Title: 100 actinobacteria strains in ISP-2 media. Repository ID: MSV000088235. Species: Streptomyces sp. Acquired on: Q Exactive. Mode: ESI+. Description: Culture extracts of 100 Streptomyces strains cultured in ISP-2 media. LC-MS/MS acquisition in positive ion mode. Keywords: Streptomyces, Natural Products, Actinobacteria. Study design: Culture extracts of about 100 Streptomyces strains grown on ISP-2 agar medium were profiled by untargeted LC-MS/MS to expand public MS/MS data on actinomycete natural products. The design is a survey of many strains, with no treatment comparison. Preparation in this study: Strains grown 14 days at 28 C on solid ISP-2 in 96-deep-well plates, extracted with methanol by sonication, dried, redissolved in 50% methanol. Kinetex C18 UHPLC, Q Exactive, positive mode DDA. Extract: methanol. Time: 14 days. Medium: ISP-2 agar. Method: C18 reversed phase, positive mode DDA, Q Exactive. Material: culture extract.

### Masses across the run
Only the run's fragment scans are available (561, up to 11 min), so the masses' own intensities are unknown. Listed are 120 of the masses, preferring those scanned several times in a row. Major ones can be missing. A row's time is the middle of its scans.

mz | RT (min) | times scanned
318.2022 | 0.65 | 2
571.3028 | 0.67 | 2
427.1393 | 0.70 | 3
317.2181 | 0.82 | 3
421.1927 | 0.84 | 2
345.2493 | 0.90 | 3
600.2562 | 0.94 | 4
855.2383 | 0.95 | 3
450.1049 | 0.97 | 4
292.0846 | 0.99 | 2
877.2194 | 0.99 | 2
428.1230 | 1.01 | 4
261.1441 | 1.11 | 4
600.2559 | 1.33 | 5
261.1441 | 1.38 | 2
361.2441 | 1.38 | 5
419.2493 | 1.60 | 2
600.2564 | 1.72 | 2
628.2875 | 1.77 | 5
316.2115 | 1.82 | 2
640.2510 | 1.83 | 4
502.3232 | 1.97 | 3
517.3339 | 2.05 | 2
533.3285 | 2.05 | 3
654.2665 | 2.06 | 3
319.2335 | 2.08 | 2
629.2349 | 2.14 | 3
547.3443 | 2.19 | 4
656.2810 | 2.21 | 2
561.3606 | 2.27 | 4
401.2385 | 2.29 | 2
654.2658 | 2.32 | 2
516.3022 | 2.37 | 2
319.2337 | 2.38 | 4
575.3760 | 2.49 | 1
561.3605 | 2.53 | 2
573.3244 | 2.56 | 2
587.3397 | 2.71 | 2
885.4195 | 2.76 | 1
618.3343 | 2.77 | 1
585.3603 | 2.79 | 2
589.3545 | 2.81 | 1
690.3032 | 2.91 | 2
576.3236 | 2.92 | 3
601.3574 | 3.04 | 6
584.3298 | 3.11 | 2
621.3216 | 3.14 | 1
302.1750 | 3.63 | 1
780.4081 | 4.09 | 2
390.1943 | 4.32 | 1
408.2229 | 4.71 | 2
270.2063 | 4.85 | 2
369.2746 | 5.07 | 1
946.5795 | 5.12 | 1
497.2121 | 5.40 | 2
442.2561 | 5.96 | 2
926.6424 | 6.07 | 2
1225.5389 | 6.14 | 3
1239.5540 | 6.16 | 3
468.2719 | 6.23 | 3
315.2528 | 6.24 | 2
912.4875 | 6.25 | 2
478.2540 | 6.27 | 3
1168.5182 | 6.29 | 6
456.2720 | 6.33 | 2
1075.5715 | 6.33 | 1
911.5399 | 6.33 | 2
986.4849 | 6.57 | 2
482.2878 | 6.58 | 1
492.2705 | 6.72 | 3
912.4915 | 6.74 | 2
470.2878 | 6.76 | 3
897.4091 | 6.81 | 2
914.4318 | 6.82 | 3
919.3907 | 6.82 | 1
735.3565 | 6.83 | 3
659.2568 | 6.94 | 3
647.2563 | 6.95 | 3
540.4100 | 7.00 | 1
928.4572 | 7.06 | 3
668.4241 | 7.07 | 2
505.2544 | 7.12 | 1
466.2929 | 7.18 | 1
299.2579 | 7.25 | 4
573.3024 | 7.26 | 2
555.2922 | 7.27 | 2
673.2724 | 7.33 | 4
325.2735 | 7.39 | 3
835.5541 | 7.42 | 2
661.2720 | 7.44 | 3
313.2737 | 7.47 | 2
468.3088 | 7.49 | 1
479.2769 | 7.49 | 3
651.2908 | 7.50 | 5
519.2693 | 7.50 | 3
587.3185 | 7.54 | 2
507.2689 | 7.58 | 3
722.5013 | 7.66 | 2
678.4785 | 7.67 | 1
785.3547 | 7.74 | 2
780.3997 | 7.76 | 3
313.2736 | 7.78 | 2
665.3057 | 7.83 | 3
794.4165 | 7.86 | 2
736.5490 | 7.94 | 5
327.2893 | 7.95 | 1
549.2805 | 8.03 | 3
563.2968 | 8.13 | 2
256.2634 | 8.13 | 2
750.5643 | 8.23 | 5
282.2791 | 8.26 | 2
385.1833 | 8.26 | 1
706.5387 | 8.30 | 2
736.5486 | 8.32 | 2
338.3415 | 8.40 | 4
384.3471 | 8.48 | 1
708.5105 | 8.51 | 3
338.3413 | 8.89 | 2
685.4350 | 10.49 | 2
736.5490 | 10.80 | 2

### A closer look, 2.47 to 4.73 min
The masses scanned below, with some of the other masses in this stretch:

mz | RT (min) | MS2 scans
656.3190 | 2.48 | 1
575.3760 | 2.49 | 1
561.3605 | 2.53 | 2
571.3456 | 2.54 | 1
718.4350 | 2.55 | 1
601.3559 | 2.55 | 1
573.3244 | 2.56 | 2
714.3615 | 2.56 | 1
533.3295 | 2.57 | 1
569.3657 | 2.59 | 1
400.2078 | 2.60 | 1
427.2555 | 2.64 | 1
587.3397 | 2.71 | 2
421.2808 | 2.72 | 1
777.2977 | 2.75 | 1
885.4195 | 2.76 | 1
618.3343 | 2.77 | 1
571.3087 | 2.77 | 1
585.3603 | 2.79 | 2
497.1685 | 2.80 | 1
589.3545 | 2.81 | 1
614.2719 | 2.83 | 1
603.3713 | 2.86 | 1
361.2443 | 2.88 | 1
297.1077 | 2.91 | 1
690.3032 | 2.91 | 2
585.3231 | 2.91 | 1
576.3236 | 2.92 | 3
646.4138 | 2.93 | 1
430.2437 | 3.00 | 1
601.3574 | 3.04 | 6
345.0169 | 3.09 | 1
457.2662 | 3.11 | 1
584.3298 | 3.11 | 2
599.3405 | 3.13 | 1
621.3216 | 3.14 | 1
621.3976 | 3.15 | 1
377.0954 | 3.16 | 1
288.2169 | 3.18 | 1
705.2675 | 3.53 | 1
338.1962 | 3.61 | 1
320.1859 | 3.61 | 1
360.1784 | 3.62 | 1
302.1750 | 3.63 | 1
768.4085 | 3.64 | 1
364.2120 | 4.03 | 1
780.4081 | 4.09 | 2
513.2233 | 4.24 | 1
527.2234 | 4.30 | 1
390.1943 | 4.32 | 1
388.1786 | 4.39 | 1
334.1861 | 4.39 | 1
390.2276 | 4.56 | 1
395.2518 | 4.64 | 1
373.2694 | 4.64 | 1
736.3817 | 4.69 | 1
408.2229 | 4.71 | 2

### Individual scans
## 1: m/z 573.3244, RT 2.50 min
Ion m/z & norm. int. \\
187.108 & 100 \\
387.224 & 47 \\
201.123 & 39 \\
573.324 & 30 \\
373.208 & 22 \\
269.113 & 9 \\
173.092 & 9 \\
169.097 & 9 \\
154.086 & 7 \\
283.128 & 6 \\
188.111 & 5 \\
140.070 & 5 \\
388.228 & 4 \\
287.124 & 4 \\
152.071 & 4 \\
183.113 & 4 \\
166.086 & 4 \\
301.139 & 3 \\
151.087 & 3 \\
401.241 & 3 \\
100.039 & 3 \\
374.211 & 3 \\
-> [M+H]+ of 1,11,21-trihydroxy-1,6,11,16,21,26-hexazacyclohentriacontane-2,5,12,15,22,25-hexone (C25H44N6O9); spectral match. O=C1CCC(=O)N(O)CCCCCNC(=O)CCC(=O)N(O)CCCCNC(=O)CCC(=O)N(O)CCCCN1.
Peak formulas, by exact mass:
  100.039 C4H6NO2+
  140.070 C7H10NO2+
  151.087 C8H11N2O+
  152.071 C8H10NO2+
  154.086 C8H12NO2+
  166.086 C9H12NO2+
  169.097 C8H13N2O2+
  183.113 C9H15N2O2+
  187.108 C8H15N2O3+
  201.123 C9H17N2O3+
  283.128 C13H19N2O5+
  287.124 C12H19N2O6+
  301.139 C13H21N2O6+
  373.208 C16H29N4O6+
  387.224 C17H31N4O6+
  573.324 C25H45N6O9+ precursor

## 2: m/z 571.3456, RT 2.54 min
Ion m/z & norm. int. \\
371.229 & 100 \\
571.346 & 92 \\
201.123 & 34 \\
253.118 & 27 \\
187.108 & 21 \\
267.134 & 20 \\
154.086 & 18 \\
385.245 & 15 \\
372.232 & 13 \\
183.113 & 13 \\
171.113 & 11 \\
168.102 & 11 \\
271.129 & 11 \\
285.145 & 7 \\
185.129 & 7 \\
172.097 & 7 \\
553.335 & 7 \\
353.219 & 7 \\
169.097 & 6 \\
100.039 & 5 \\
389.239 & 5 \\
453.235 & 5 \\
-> Likely formula C26H46N6O8 ([M+H]+, ion C26H47N6O8+). Confidence 0.99. Class: Macrolactams.
Peak formulas, by exact mass:
  100.039 C4H6NO2+
  154.086 C8H12NO2+
  168.102 C9H14NO2+
  169.097 C8H13N2O2+
  171.113 C8H15N2O2+
  172.097 C8H14NO3+
  183.113 C9H15N2O2+
  185.129 C9H17N2O2+
  187.108 C8H15N2O3+
  201.123 C9H17N2O3+
  253.118 C12H17N2O4+
  267.134 C13H19N2O4+
  271.129 C12H19N2O5+
  285.145 C13H21N2O5+
  353.219 C17H29N4O4+
  371.229 C17H31N4O5+
  385.245 C18H33N4O5+
  389.239 C17H33N4O6+
  453.235 C21H33N4O7+
  553.335 C26H45N6O7+ loss of H2O
  571.346 C26H47N6O8+ precursor

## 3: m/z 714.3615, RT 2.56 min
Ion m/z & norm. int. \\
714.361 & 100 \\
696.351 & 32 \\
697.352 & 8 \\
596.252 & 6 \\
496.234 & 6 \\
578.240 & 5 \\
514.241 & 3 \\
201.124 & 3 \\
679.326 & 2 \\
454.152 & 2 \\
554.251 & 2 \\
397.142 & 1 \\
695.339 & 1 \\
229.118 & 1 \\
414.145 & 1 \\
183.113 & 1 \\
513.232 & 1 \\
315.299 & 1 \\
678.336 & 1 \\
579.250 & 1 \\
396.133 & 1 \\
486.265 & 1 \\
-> Ion formula probably C33H53N7NaO7S+. Confidence 0.51.
Peak formulas, by exact mass:
  201.124 C9H17N2O3+
  554.251 C25H37N7NaO4S+
  578.240 C25H36N7O7S+
  596.252 C28H39N5NaO6S+
  696.351 C33H51N7NaO6S+ loss of H2O
  714.361 C33H53N7NaO7S+ precursor

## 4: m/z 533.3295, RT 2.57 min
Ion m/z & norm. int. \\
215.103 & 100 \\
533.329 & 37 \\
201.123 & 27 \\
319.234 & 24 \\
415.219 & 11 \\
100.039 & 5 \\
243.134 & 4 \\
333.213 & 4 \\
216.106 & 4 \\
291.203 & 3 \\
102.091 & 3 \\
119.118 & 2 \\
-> Likely formula C23H44N6O8 ([M+H]+, ion C23H45N6O8+). Confidence 0.99. Class: Fatty Acyls.
Peak formulas, by exact mass:
  100.039 C4H6NO2+
  201.123 C9H17N2O3+
  215.103 C9H15N2O4+
  243.134 C11H19N2O4+
  319.234 C14H31N4O4+
  333.213 C14H29N4O5+
  415.219 C18H31N4O7+
  533.329 C23H45N6O8+ precursor

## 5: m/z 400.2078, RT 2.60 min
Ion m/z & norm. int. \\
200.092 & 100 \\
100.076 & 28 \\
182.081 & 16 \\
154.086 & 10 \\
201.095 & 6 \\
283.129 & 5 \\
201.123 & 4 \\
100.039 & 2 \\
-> Ion formula probably C18H30N3O7+. Confidence 0.53.
Peak formulas, by exact mass:
  100.076 C5H10NO+
  154.086 C8H12NO2+
  182.081 C9H12NO3+
  200.092 C9H14NO4+
  201.123 C9H17N2O3+
  283.129 C13H19N2O5+

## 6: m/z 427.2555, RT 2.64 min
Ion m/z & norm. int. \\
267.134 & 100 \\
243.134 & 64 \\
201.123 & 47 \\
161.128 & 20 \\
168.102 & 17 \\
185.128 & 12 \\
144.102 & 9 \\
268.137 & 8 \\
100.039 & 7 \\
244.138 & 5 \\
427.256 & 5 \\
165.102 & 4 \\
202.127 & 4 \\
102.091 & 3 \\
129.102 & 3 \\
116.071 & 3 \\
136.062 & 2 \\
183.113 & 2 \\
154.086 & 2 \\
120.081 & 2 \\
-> Ion formula probably C20H35N4O6+. Confidence 0.51.
Peak formulas, by exact mass:
  100.039 C4H6NO2+
  144.102 C7H14NO2+
  161.128 C7H17N2O2+
  168.102 C9H14NO2+
  185.128 C9H17N2O2+
  201.123 C9H17N2O3+
  243.134 C11H19N2O4+
  267.134 C13H19N2O4+
  427.256 C20H35N4O6+ precursor

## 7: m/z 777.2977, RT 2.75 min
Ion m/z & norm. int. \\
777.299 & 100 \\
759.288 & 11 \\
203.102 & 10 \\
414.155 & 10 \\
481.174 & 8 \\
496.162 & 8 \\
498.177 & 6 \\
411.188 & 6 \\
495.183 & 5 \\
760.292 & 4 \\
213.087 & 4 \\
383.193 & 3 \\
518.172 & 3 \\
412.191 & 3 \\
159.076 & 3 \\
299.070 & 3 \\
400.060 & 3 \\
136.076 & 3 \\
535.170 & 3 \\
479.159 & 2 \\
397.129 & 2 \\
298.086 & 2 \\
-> Mass differences fit H2O to 759.288. Fragments with one fitting formula: 159.076 C6H11N2O3+, 136.076 C8H10NO+. Possible markers: 136.076 (tyrosine immonium).

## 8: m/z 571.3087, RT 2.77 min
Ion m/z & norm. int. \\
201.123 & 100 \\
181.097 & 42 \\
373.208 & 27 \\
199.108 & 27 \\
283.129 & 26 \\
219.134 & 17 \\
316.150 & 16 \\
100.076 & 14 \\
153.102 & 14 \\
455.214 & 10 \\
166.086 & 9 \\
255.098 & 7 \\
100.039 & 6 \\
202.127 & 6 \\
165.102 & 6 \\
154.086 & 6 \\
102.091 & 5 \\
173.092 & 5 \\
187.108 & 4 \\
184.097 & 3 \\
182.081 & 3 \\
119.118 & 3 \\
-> Tentative formulas, best first: C25H43N6O9+, score 0.85. The first would be C25H42N6O9 as [M+H]+. Assuming C25H43N6O9+: assigned product ions: 455.214 C20H31N4O8+, 373.208 C16H29N4O6+, 316.150 C13H22N3O6+, 283.129 C13H19N2O5+, 255.098 C11H15N2O5+, 219.134 C9H19N2O4+, 201.123 C9H17N2O3+, 199.108 C9H15N2O3+, 187.108 C8H15N2O3+, 181.097 C9H13N2O2+, 173.092 C7H13N2O3+, 166.086 C9H12NO2+, 165.102 C9H13N2O+, 154.086 C8H12NO2+, 153.102 C8H13N2O+, 102.091 C5H12NO+, 100.076 C5H10NO+, 100.039 C4H6NO2+.

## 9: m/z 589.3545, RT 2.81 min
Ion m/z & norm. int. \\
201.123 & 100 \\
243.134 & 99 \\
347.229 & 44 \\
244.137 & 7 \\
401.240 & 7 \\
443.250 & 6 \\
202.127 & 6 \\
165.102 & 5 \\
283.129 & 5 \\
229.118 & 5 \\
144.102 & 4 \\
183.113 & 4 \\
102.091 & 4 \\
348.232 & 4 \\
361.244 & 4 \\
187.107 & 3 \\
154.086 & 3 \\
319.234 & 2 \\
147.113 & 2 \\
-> Tentatively CC(=O)N(O)CCCCCNC(=O)CCC(=O)N(O)CCCCCNC(=O)CCC(=O)N(O)CCCCCNC=O or a related isomer (C26H48N6O9, [M+H]+). Confidence 0.51. Class: Fatty Acyls.
Ranked candidates for C26H48N6O9 [M+H]+:
  CC(=O)N(O)CCCCCNC(=O)CCC(=O)N(O)CCCCCNC(=O)CCC(=O)N(O)CCCCCNC=O 0.15
  CC(=O)NCCCCN(O)C(=O)CCC(=O)NCCCCCN(O)C(=O)CCC(=O)NCCCCCN(O)C(C)=O (in silico) 0.04
  CC(=O)N(O)CCCCCNC(=O)CCC(=O)N(O)CCCCCNC(=O)CCC(=O)NCCCCC(N)C(=O)O (in silico) 0.03
  something else 0.78
Peak formulas, by exact mass:
  144.102 C7H14NO2+
  165.102 C9H13N2O+
  201.123 C9H17N2O3+
  229.118 C10H17N2O4+
  243.134 C11H19N2O4+
  283.129 C13H19N2O5+
  347.229 C15H31N4O5+
  401.240 C18H33N4O6+
  443.250 C20H35N4O7+

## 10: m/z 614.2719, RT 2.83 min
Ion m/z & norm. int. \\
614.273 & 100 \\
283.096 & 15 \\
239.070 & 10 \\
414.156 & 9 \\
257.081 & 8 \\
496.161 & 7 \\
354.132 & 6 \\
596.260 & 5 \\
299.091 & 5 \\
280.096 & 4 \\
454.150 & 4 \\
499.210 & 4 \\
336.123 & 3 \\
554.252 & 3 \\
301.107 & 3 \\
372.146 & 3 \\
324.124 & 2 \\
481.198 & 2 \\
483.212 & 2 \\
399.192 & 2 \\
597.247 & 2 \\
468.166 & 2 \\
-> Tentative formulas, best first: C31H40N3O10+, score 0.21. Mass differences fit H2O to 596.260, C2H4O2 to 554.252.

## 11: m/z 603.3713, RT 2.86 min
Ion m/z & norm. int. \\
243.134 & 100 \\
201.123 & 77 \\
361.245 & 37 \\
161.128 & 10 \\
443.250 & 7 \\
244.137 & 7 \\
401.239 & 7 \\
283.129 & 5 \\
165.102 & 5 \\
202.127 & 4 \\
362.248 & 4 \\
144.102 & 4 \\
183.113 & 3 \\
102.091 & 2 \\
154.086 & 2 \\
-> Likely CC(=O)NCCCCCN(O)C(=O)CCC(=O)NCCCCCN(O)C(=O)CCC(=O)NCCCCCN(O)C(C)=O or a close isomer (C27H50N6O9, [M+H]+). Confidence 0.73.
Ranked candidates for C27H50N6O9 [M+H]+:
  CC(=O)NCCCCCN(O)C(=O)CCC(=O)NCCCCCN(O)C(=O)CCC(=O)NCCCCCN(O)C(C)=O 0.19
  something else 0.81
Peak formulas, by exact mass:
  161.128 C7H17N2O2+
  165.102 C9H13N2O+
  201.123 C9H17N2O3+
  243.134 C11H19N2O4+
  283.129 C13H19N2O5+
  361.245 C16H33N4O5+
  401.239 C18H33N4O6+
  443.250 C20H35N4O7+

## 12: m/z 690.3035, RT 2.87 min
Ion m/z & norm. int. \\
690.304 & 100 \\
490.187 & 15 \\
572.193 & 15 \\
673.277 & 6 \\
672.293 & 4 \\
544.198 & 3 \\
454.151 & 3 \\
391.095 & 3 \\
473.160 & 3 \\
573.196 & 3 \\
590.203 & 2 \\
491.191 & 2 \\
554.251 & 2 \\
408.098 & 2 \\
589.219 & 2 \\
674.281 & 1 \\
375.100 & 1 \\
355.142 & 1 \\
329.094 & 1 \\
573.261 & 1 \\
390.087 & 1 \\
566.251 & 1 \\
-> Mass differences fit NH3 to 673.277, H2O to 672.293.

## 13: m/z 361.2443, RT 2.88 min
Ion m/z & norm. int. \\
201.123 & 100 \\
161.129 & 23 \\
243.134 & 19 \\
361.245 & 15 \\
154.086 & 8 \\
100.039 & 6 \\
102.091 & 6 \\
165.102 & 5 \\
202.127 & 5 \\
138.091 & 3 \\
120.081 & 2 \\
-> [M+H]+ of C16H32N4O5; best candidate, uncertain: CC(=O)N(O)CCCCCNC(=O)CCC(=O)N(O)CCCCCN. Confidence 0.59. Class: Fatty Acyls.
Ranked candidates for C16H32N4O5 [M+H]+:
  CC(=O)N(O)CCCCCNC(=O)CCC(=O)N(O)CCCCCN 0.59
  something else 0.41
Peak formulas, by exact mass:
  100.039 C4H6NO2+
  102.091 C5H12NO+
  154.086 C8H12NO2+
  161.129 C7H17N2O2+
  165.102 C9H13N2O+
  201.123 C9H17N2O3+
  243.134 C11H19N2O4+
  361.245 C16H33N4O5+ precursor

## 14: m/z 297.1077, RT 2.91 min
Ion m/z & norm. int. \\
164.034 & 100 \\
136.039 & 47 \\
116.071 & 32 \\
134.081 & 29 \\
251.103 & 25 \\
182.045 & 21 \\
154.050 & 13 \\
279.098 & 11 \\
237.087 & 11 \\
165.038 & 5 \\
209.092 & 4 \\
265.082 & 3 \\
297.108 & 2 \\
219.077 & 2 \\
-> [M+H]+ of C13H16N2O6; best candidate, uncertain: COC(=O)C(NC(=O)c1cccc(NC=O)c1O)C(C)O. Confidence 0.69. Class: Benzene and substituted derivatives.
Ranked candidates for C13H16N2O6 [M+H]+:
  COC(=O)C(NC(=O)c1cccc(NC=O)c1O)C(C)O 0.69
  something else 0.31
Peak formulas, by exact mass:
  116.071 C5H10NO2+
  134.081 C5H12NO3+
  136.039 C7H6NO2+
  154.050 C7H8NO3+
  164.034 C8H6NO3+
  182.045 C8H8NO4+
  209.092 C10H13N2O3+ loss of C3H4O3
  237.087 C11H13N2O4+ loss of C2H4O2
  251.103 C12H15N2O4+ loss of CH2O2
  279.098 C13H15N2O5+ loss of H2O
  297.108 C13H17N2O6+ precursor

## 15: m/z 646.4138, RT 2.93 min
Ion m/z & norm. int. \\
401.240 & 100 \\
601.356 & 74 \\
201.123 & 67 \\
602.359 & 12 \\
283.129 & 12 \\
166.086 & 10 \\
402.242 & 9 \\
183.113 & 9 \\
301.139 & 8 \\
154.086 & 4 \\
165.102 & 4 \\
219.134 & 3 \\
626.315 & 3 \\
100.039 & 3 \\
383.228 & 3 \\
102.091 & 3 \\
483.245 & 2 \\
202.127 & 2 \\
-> Likely formula C29H55N7O9 ([M+H]+, ion C29H56N7O9+). Confidence 0.72.
Peak formulas, by exact mass:
  166.086 C9H12NO2+
  183.113 C9H15N2O2+
  201.123 C9H17N2O3+
  283.129 C13H19N2O5+
  301.139 C13H21N2O6+
  401.240 C18H33N4O6+
  601.356 C27H49N6O9+ loss of C2H7N

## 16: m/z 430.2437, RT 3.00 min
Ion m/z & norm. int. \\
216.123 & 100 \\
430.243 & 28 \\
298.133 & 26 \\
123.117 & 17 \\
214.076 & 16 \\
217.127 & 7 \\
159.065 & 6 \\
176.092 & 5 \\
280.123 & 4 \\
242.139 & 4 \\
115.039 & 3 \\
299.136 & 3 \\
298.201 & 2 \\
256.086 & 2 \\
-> [M+H]+ of C21H35NO8, probably COC(=O)CCC(=O)OCCN1C(C)(C)CC(OC(=O)CCC(=O)OC)CC1(C)C. Confidence 0.75.
Ranked candidates for C21H35NO8 [M+H]+:
  COC(=O)CCC(=O)OCCN1C(C)(C)CC(OC(=O)CCC(=O)OC)CC1(C)C 0.75
  something else 0.25
Peak formulas, by exact mass:
  123.117 C9H15+
  159.065 C7H11O4+ (*CCOC(=O)CCC(=O)OC)
  176.092 C7H14NO4+
  216.123 C10H18NO4+
  430.243 C21H36NO8+ precursor

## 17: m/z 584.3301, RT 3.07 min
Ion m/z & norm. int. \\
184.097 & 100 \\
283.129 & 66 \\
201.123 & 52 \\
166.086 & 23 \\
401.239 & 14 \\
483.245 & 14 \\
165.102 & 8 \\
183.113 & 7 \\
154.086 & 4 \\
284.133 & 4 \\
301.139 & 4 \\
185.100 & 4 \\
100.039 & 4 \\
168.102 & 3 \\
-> Likely formula C27H45N5O9 ([M+H]+, ion C27H46N5O9+). Confidence 0.78.
Peak formulas, by exact mass:
  154.086 C8H12NO2+
  165.102 C9H13N2O+
  166.086 C9H12NO2+
  183.113 C9H15N2O2+
  184.097 C9H14NO3+
  201.123 C9H17N2O3+
  283.129 C13H19N2O5+
  301.139 C13H21N2O6+
  401.239 C18H33N4O6+
  483.245 C22H35N4O8+

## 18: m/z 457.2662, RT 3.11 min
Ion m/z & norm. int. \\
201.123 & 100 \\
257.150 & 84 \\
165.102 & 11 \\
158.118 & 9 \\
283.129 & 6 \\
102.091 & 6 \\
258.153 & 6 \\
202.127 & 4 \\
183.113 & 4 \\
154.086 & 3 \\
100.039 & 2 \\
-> Likely formula C21H36N4O7 ([M+H]+, ion C21H37N4O7+). Confidence 0.84.
Ranked candidates for C21H36N4O7 [M+H]+:
  CCC(=O)N(O)CCCCCNC(=O)CCC(=O)N(O)CCCCCN1C(=O)CCC1=O (in silico) 0.15
  something else 0.85
Peak formulas, by exact mass:
  102.091 C5H12NO+
  158.118 C8H16NO2+
  165.102 C9H13N2O+
  201.123 C9H17N2O3+
  257.150 C12H21N2O4+
  283.129 C13H19N2O5+

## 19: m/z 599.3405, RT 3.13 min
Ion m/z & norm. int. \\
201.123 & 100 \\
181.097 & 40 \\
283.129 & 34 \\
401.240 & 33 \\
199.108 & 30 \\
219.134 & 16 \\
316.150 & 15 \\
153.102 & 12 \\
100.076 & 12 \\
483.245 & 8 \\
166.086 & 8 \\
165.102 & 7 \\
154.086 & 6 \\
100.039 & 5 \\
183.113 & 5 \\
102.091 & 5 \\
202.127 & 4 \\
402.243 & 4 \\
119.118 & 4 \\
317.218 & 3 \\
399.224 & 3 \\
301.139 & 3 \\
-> Likely formula C27H46N6O9 ([M+H]+, ion C27H47N6O9+). Confidence 0.88. Class: Macrolactams.
Ranked candidates for C27H46N6O9 [M+H]+:
  O=C1CCC(=O)N(O)CCCCCNC(=O)CCC(=O)N(O)CCCCCNC(=O)CCC(=O)N(O)CCCC=CN1 (in silico) 0.15
  something else 0.85
Peak formulas, by exact mass:
  100.039 C4H6NO2+
  100.076 C5H10NO+
  102.091 C5H12NO+
  153.102 C8H13N2O+
  154.086 C8H12NO2+
  165.102 C9H13N2O+
  166.086 C9H12NO2+
  181.097 C9H13N2O2+
  183.113 C9H15N2O2+
  199.108 C9H15N2O3+
  201.123 C9H17N2O3+
  219.134 C9H19N2O4+
  283.129 C13H19N2O5+
  316.150 C13H22N3O6+
  401.240 C18H33N4O6+
  483.245 C22H35N4O8+

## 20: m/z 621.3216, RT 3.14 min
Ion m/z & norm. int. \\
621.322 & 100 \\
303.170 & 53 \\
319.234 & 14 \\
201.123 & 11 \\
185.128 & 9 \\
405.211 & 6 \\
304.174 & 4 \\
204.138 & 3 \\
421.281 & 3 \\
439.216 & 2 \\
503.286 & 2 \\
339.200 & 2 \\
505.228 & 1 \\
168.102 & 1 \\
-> Comes out with scan 19, and the two masses fit one molecule, C27H46N6O9, as [M+H]+ there and [M+Na]+ here. That would make the ion C27H46N6NaO9+.
Peak formulas, by exact mass:
  185.128 C9H17N2O2+
  201.123 C9H17N2O3+
  204.138 C13H18NO+
  303.170 C17H23N2O3+
  319.234 C14H31N4O4+
  621.322 C27H46N6NaO9+ precursor

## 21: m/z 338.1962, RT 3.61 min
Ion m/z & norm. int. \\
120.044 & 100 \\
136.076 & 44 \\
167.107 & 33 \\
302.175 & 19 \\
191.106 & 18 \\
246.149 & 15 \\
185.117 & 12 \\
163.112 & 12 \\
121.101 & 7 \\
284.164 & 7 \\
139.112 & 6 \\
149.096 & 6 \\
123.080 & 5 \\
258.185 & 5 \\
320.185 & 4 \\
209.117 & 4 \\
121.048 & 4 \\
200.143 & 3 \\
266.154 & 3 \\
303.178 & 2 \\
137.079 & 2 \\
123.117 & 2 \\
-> C18H27NO5, seen as [M+H]+. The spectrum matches 9-(4-Aminophenyl)-3,7-dihydroxy-2,4,6-trimethyl-9-oxo-nonanoic acid, CC(CC(C)C(O)C(C)C(=O)O)C(O)CC(=O)c1ccc(N)cc1 (MSI level 2). Compound class: Organooxygen compounds.
Peak formulas, by exact mass:
  120.044 C7H6NO+ (*C(=O)c1ccc(N)cc1)
  121.101 C9H13+
  123.080 C8H11O+
  123.117 C9H15+
  136.076 C8H10NO+ (*CC(=O)c1ccc(N)cc1)
  139.112 C9H15O+
  149.096 C10H13O+
  163.112 C11H15O+
  167.107 C10H15O2+
  185.117 C10H17O3+
  191.106 C12H15O2+
  200.143 C14H18N+
  209.117 C12H17O3+
  246.149 C15H20NO2+ loss of C3H8O3
  258.185 C17H24NO+ loss of CH4O4
  266.154 C18H20NO+
  284.164 C18H22NO2+ loss of 3 H2O
  302.175 C18H24NO3+ loss of 2 H2O
  320.185 C18H26NO4+ loss of H2O

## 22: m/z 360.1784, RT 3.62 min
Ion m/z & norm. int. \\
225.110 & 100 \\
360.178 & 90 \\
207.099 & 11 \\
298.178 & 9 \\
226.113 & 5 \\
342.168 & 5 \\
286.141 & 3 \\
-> Elutes with scan 21, and the two masses fit one molecule, C18H27NO5, as [M+H]+ there and [M+Na]+ here. Going by this scan only: [M+Na]+ of C18H27NO5; best candidate, uncertain: CC(CC(C)C(O)C(C)C(=O)O)C(O)CC(=O)c1ccc(N)cc1. Confidence 0.63. Class: Organooxygen compounds.
Ranked candidates for C18H27NO5 [M+Na]+:
  CC(CC(C)C(O)C(C)C(=O)O)C(O)CC(=O)c1ccc(N)cc1 0.63
  something else 0.37
Peak formulas, by exact mass:
  207.099 C10H16NaO3+
  225.110 C10H18NaO4+
  298.178 C17H25NNaO2+ loss of CH2O3
  342.168 C18H25NNaO4+ loss of H2O
  360.178 C18H27NNaO5+ precursor

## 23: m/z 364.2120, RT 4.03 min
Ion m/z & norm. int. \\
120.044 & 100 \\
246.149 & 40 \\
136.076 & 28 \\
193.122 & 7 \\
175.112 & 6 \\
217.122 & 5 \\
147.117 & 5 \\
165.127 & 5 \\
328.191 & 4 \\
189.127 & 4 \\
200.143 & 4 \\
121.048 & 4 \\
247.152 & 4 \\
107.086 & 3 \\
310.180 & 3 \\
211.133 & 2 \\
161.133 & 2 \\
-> [M+H]+ of C20H29NO5; best candidate, uncertain: CC(C=CC(=O)O)C(O)C(C)CC(C)C(O)CC(=O)c1ccc(N)cc1. Confidence 0.68. Class: Fatty Acyls.
Ranked candidates for C20H29NO5 [M+H]+:
  CC(C=CC(=O)O)C(O)C(C)CC(C)C(O)CC(=O)c1ccc(N)cc1 0.68
  something else 0.32
Peak formulas, by exact mass:
  120.044 C7H6NO+
  136.076 C8H10NO+
  147.117 C11H15+
  165.127 C11H17O+
  175.112 C12H15O+
  189.127 C13H17O+
  193.122 C12H17O2+
  217.122 C14H17O2+
  246.149 C15H20NO2+
  328.191 C20H26NO3+ loss of 2 H2O

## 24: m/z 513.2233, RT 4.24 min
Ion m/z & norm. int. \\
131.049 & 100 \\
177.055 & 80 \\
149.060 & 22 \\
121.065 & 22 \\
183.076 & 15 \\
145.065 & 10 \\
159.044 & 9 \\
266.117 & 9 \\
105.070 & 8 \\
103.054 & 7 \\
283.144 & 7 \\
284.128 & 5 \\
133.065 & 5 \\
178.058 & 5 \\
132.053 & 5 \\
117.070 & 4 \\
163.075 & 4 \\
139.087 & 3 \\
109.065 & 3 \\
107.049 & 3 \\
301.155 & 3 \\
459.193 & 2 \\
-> Tentative formulas, best first: C27H33N2O8+, score 0.80. Assuming C27H33N2O8+: assigned ions: 284.128 C17H18NO3+, 283.144 C17H19N2O2+, 266.117 C17H16NO2+, 183.076 C8H11N2O3+, 177.055 C10H9O3+, 159.044 C10H7O2+, 149.060 C9H9O2+, 145.065 C10H9O+, 133.065 C9H9O+, 131.049 C9H7O+, 121.065 C8H9O+, 105.070 C8H9+, 103.054 C8H7+.

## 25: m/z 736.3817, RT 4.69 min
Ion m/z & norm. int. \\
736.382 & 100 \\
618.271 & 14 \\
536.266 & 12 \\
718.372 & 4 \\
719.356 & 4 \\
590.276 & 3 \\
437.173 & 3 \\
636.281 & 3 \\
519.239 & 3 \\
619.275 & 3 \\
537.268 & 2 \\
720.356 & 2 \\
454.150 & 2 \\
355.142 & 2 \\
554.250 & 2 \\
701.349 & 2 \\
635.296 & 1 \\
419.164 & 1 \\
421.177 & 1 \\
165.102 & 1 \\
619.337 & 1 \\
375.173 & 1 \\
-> Mass differences fit NH3 to 719.356, H2O to 718.372. Fragments with one fitting formula: 165.102 C9H13N2O+.

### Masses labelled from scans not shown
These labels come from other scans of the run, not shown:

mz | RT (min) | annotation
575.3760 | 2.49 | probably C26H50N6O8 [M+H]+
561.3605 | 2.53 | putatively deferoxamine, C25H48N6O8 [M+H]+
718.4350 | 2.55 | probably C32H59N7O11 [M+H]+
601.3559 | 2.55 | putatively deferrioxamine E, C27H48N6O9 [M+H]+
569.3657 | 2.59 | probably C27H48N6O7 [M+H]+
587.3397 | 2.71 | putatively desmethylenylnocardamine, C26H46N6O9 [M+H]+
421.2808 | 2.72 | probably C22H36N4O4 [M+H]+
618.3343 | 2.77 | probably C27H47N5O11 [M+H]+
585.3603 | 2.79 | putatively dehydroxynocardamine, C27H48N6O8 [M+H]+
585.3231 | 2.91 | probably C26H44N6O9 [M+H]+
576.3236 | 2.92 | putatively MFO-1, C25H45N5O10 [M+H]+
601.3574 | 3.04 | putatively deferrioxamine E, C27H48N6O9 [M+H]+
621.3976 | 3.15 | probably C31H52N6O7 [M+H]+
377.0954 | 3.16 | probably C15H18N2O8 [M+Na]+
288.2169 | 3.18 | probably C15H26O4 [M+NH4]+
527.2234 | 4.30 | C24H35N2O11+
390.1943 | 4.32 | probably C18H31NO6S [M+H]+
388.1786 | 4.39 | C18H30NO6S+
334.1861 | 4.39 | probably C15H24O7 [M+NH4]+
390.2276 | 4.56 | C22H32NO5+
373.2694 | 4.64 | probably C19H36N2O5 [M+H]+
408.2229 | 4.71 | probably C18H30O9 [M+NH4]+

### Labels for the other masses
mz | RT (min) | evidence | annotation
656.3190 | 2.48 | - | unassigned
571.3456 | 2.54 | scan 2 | probably C26H46N6O8 [M+H]+
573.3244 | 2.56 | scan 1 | putatively 1,11,21-trihydroxy-1,6,11,16,21,26-hexazacyclohentriacontane-2,5,12,15,22,25-hexone, C25H44N6O9 [M+H]+
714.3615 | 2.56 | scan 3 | tentatively C33H53N7NaO7S+
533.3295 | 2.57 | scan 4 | probably C23H44N6O8 [M+H]+
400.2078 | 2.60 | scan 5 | tentatively C18H30N3O7+
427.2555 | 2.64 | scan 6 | tentatively C20H35N4O6+
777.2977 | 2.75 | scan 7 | unassigned
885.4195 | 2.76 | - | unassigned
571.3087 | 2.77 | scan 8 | unassigned
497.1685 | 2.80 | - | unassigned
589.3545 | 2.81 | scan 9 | tentatively CC(=O)N(O)CCCCCNC(=O)CCC(=O)N(O)CCCCCNC(=O)CCC(=O)N(O)CCCCCNC=O or an isomer, C26H48N6O9 [M+H]+
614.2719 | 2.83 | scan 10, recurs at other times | unassigned (perhaps background, or a peak's tail)
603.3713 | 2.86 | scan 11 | likely CC(=O)NCCCCCN(O)C(=O)CCC(=O)NCCCCCN(O)C(=O)CCC(=O)NCCCCCN(O)C(C)=O or an isomer, C27H50N6O9 [M+H]+
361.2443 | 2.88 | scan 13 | tentatively CC(=O)N(O)CCCCCNC(=O)CCC(=O)N(O)CCCCCN, C16H32N4O5 [M+H]+
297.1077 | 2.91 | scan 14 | tentatively COC(=O)C(NC(=O)c1cccc(NC=O)c1O)C(C)O, C13H16N2O6 [M+H]+
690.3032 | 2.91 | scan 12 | unassigned
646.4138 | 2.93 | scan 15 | probably C29H55N7O9 [M+H]+
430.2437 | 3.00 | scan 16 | likely COC(=O)CCC(=O)OCCN1C(C)(C)CC(OC(=O)CCC(=O)OC)CC1(C)C, C21H35NO8 [M+H]+, usually a lab contaminant
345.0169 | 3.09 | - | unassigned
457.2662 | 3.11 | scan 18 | probably C21H36N4O7 [M+H]+
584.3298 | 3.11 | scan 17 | probably C27H45N5O9 [M+H]+
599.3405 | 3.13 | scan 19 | probably C27H46N6O9 [M+H]+
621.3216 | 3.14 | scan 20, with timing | probably [M+Na]+ of the molecule that gives 599.3405 (C27H46N6O9)
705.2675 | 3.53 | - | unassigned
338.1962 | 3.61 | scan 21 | putatively 9-(4-Aminophenyl)-3,7-dihydroxy-2,4,6-trimethyl-9-oxo-nonanoic acid, C18H27NO5 [M+H]+
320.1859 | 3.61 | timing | probably [M+H-H2O]+ of the molecule that gives 338.1962 (C18H27NO5)
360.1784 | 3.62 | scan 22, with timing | tentatively CC(CC(C)C(O)C(C)C(=O)O)C(O)CC(=O)c1ccc(N)cc1, C18H27NO5 [M+Na]+, though it may just be [M+Na]+ of the molecule that gives 338.1962 (C18H27NO5)
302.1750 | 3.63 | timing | probably [M+H-2H2O]+ of the molecule that gives 338.1962 (C18H27NO5)
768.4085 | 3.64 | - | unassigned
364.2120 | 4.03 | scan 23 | tentatively CC(C=CC(=O)O)C(O)C(C)CC(C)C(O)CC(=O)c1ccc(N)cc1, C20H29NO5 [M+H]+
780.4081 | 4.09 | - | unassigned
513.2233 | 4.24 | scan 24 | unassigned
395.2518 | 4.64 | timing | probably [M+Na]+ of the molecule that gives 373.2694 (C19H36N2O5)
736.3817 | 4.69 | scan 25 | unassigned

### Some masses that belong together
- At 3.13 min, 2 masses probably come from one molecule, C27H46N6O9: 599.3405 [M+H]+ and 621.3216 [M+Na]+.
- At 3.61 min, 3 masses probably come from one molecule, putatively 9-(4-Aminophenyl)-3,7-dihydroxy-2,4,6-trimethyl-9-oxo-nonanoic acid (C18H27NO5): 338.1962 [M+H]+, 320.1859 [M+H-H2O]+ and 302.1750 [M+H-2H2O]+.
- At 4.64 min, 2 masses probably come from one molecule, C19H36N2O5: 373.2694 [M+H]+ and 395.2518 [M+Na]+.